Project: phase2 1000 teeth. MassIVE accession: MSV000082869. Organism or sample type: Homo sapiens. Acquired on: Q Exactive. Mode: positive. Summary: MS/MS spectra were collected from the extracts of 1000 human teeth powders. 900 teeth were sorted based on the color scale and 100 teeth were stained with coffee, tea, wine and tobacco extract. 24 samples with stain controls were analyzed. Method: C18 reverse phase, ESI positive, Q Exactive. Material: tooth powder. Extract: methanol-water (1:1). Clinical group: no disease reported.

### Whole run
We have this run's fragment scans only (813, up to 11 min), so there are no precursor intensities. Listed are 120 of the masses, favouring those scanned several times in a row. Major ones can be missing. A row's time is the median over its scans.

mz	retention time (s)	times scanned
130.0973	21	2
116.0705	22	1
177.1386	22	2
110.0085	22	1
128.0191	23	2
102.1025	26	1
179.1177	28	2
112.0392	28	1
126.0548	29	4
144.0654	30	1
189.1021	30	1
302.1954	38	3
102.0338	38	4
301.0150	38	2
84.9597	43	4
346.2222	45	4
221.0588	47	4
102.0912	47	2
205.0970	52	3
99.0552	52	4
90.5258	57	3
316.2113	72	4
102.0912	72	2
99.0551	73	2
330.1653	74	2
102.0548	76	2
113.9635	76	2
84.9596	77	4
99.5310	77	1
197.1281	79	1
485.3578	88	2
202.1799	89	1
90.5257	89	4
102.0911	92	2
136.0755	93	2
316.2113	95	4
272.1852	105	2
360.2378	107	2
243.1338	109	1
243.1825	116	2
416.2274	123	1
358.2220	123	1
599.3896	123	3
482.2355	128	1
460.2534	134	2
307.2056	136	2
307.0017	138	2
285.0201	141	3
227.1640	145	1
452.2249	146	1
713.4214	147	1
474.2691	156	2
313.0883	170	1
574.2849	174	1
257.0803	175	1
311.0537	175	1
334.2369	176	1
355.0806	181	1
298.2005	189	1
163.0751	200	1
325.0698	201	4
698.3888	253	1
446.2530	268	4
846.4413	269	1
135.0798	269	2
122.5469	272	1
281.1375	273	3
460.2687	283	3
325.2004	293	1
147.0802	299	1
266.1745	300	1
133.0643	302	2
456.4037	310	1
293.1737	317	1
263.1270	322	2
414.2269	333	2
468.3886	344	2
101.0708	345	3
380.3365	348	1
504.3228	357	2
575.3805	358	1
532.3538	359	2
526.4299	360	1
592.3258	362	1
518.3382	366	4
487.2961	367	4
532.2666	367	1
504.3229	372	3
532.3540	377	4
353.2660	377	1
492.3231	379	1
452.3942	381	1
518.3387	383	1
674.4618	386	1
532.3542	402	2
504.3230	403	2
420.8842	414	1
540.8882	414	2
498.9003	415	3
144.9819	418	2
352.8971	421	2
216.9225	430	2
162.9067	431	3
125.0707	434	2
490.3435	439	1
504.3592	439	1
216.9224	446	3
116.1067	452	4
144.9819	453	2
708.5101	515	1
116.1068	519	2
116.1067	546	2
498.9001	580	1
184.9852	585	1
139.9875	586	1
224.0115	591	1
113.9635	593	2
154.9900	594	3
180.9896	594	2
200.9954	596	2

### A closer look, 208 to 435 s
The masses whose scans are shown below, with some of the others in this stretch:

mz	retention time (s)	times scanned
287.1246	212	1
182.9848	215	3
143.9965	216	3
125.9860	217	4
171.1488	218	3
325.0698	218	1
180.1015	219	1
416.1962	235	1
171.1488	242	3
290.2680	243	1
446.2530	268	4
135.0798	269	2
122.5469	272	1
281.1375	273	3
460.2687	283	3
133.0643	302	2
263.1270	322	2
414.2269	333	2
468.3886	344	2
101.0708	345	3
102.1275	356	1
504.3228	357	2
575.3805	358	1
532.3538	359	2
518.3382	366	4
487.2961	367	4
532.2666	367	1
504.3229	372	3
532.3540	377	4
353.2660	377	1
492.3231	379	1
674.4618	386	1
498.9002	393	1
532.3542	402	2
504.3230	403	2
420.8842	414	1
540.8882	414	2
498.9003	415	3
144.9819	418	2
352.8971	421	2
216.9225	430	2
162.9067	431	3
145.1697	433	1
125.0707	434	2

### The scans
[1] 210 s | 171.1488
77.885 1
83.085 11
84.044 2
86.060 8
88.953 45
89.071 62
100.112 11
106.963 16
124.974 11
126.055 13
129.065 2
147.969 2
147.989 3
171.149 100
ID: Ion C9H19N2O+, likely [M+H]+ of C9H18N2O; structure open. (p = 0.95).
Candidates for C9H18N2O [M+H]+, with the chance of each:
- 2-amino-N-cyclohexylpropanamide, CC(N)C(=O)NC1CCCCC1: 0.14
- 1-Cyclohexyl-3-ethylurea, CCNC(=O)NC1CCCCC1: 0.06
- something else: 0.80
Fragment ions:
- 171.149 = C9H19N2O+ precursor
- 100.112 = C6H14N+ (C3H5NO lost)
- 89.071 = C3H9N2O+ (C6H10 lost)
- 86.060 = C4H8NO+ (C5H11N lost)
- 83.085 = C6H11+ (C3H8N2O lost)

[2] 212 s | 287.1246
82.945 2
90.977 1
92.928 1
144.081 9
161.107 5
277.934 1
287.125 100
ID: The ion is C15H20NaO4+. This scan alone may not settle the call.

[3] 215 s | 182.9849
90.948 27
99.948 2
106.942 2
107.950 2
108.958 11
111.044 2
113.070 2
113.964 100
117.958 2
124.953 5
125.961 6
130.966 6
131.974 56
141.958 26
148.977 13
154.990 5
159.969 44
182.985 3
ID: Likely inorganic or metal-containing ion. (p = 0.80)

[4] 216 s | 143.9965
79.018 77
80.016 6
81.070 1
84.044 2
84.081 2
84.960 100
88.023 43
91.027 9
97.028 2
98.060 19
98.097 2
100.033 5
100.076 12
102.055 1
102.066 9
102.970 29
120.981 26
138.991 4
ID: Probably not a sample metabolite as such: calcium adduct ion, CaC3H6NO3+. (p = 0.58)

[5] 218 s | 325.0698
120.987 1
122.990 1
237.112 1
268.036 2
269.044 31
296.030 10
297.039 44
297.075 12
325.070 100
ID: The ion is C18H13O6+. (p = 0.98).
Fragment ions:
- 325.070 = C18H13O6+ precursor
- 297.075 = C17H13O5+ (CO lost)
- 297.039 = C16H9O6+ (C2H4 lost)
- 269.044 = C15H9O5+ (C3H4O lost)

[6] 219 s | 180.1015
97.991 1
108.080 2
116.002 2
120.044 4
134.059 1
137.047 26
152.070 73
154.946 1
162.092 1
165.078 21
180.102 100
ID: Tentatively ethyl 4-(methylamino)benzoate, CCOC(=O)c1ccc(NC)cc1 (C10H13NO2, [M+H]+). (p = 0.54). Class: Benzene and substituted derivatives.
Candidates for C10H13NO2 [M+H]+, with the chance of each:
- ethyl 4-(methylamino)benzoate, CCOC(=O)c1ccc(NC)cc1: 0.54
- something else: 0.46
Fragment ions:
- 180.102 = C10H14NO2+ precursor
- 165.078 = C9H11NO2+•
- 152.070 = C8H10NO2+ (C2H4 lost)
- 137.047 = C7H7NO2+•
- 120.044 = C7H6NO+ (C3H8O lost)

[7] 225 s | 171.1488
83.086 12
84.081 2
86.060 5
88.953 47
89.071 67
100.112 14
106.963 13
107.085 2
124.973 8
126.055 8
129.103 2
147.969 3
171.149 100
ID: Ion C9H19N2O+, likely [M+H]+ of C9H18N2O; structure open. (p = 0.95).
Candidates for C9H18N2O [M+H]+, with the chance of each:
- 2-amino-N-cyclohexylpropanamide, CC(N)C(=O)NC1CCCCC1: 0.14
- 1-Cyclohexyl-3-ethylurea, CCNC(=O)NC1CCCCC1: 0.06
- something else: 0.80
Fragment ions:
- 171.149 = C9H19N2O+ precursor
- 100.112 = C6H14N+ (C3H5NO lost)
- 89.071 = C3H9N2O+ (C6H10 lost)
- 86.060 = C4H8NO+ (C5H11N lost)
- 83.086 = C6H11+ (C3H8N2O lost)

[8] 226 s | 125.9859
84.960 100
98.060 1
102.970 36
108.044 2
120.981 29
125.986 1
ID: Probably not a sample metabolite as such: calcium adduct ion, CaC3H4NO2+. (p = 0.65)

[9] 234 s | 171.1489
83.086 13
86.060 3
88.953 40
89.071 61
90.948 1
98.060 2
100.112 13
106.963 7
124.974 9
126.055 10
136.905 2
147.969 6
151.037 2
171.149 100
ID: Ion C9H19N2O+, likely [M+H]+ of C9H18N2O; structure open. (p = 0.95).
Candidates for C9H18N2O [M+H]+, with the chance of each:
- 2-amino-N-cyclohexylpropanamide, CC(N)C(=O)NC1CCCCC1: 0.14
- 1-Cyclohexyl-3-ethylurea, CCNC(=O)NC1CCCCC1: 0.06
- something else: 0.80
Fragment ions:
- 171.149 = C9H19N2O+ precursor
- 100.112 = C6H14N+ (C3H5NO lost)
- 89.071 = C3H9N2O+ (C6H10 lost)
- 86.060 = C4H8NO+ (C5H11N lost)
- 83.086 = C6H11+ (C3H8N2O lost)

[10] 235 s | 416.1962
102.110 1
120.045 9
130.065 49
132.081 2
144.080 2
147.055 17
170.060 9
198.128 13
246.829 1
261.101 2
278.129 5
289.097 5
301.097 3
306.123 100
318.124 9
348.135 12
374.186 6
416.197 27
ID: [M+H]+ of C25H25N3O3, probably Aszonalenin A, C=CC(C)(C)C12CC3C(O)=Nc4ccccc4C(=O)N3C1N(C(C)=O)c1ccccc12. (p = 0.71). Class: Indoles and derivatives.
Candidates for C25H25N3O3 [M+H]+, with the chance of each:
- Aszonalenin A, C=CC(C)(C)C12CC3C(O)=Nc4ccccc4C(=O)N3C1N(C(C)=O)c1ccccc12: 0.71
- something else: 0.29
Fragment ions:
- 416.197 = C25H26N3O3+ precursor
- 374.186 = C23H24N3O2+ (C2H2O lost)
- 348.135 = C20H18N3O3+ (piece *C12CC3C(O)=Nc4ccccc4C(=O)N3C1N(C(C)=O)c1ccccc12)
- 318.124 = C19H16N3O2+ (C6H10O lost)
- 306.123 = C18H16N3O2+
- 289.097 = C18H13N2O2+
- 278.129 = C17H16N3O+
- 198.128 = C14H16N+
- 170.060 = C11H8NO+
- 147.055 = C8H7N2O+
- 130.065 = C9H8N+
- 120.045 = C7H6NO+

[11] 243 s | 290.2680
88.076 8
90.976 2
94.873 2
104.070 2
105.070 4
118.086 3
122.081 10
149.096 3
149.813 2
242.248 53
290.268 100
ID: Ion C16H36NO3+, likely [M+H]+ of C16H35NO3; structure open. (p = 0.78).
Candidates for C16H35NO3 [M+H]+, with the chance of each:
- N,N-bis(2-hydroxyethyl)dodecan-1-amine oxide, CCCCCCCCCCCC[N+]([O-])(CCO)CCO: 0.46
- something else: 0.54
Fragment ions:
- 290.268 = C16H36NO3+ precursor
- 242.248 = C15H32NO+ (CH4O2 lost)
- 122.081 = C4H12NO3+
- 118.086 = C5H12NO2+
- 105.070 = C8H9+
- 88.076 = C4H10NO+

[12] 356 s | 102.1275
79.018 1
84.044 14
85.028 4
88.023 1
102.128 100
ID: The ion is C6H16N+.

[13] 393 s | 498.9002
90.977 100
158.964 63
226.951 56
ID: Likely salt cluster ion. (p = 0.96)

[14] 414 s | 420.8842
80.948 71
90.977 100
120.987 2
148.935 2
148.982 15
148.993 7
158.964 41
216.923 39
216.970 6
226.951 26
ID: Likely inorganic or metal-containing ion. (p = 0.80)

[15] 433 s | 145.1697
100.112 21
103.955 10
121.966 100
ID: Tentative composition C8H21N2+. Much of the strong signal is not assigned to this ion.

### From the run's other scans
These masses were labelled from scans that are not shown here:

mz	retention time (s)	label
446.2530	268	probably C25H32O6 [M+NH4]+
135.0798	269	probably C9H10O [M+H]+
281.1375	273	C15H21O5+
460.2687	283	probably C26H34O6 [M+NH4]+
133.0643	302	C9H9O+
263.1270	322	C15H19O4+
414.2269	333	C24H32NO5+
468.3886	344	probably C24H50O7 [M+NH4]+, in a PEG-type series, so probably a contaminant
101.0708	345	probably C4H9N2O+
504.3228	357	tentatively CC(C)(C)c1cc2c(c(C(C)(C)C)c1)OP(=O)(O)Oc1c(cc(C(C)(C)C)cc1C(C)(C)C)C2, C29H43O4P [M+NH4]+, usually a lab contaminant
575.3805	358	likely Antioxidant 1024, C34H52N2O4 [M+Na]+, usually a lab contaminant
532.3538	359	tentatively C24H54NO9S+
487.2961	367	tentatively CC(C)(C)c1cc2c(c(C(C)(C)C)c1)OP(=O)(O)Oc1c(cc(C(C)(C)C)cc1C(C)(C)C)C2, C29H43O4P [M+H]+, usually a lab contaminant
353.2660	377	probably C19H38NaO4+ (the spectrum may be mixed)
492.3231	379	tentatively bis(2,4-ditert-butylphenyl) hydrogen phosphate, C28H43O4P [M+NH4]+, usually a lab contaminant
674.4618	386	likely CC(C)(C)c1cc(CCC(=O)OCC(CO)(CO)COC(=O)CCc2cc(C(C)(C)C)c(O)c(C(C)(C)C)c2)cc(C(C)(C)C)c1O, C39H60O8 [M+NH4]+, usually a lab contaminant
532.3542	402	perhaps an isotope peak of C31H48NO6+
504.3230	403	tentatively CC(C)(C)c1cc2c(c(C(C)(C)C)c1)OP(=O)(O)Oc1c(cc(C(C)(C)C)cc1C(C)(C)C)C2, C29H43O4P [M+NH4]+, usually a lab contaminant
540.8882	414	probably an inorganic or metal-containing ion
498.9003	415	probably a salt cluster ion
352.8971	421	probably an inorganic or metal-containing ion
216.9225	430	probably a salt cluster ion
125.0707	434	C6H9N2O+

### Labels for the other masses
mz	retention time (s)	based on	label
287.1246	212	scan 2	probably C15H20NaO4+
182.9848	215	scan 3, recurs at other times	probably an inorganic or metal-containing ion (perhaps background, or a peak's tail)
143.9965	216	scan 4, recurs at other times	probably a calcium adduct ion (perhaps background, or a peak's tail)
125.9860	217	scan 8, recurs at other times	probably a calcium adduct ion (perhaps background, or a peak's tail)
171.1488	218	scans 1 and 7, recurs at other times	probably C9H18N2O [M+H]+ (perhaps background, or a peak's tail)
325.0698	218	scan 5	C18H13O6+
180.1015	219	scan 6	tentatively ethyl 4-(methylamino)benzoate, C10H13NO2 [M+H]+
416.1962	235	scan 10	likely Aszonalenin A, C25H25N3O3 [M+H]+
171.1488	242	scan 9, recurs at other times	probably C9H18N2O [M+H]+ (perhaps background, or a peak's tail)
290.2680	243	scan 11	probably C16H35NO3 [M+H]+
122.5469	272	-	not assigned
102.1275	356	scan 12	probably C6H16N+
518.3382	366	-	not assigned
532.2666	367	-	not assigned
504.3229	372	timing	probably [M+NH4]+ of the molecule that gives 487.2961 (C29H43O4P), usually a lab contaminant
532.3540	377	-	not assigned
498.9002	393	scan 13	probably a salt cluster ion
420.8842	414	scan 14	probably an inorganic or metal-containing ion
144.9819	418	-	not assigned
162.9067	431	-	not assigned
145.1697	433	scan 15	tentatively C8H21N2+ (the spectrum may be mixed)

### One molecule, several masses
- At 367 s, 2 masses probably come from one molecule, tentatively CC(C)(C)c1cc2c(c(C(C)(C)C)c1)OP(=O)(O)Oc1c(cc(C(C)(C)C)cc1C(C)(C)C)C2 (C29H43O4P), usually a lab contaminant: 487.2961 [M+H]+ and 504.3229 [M+NH4]+.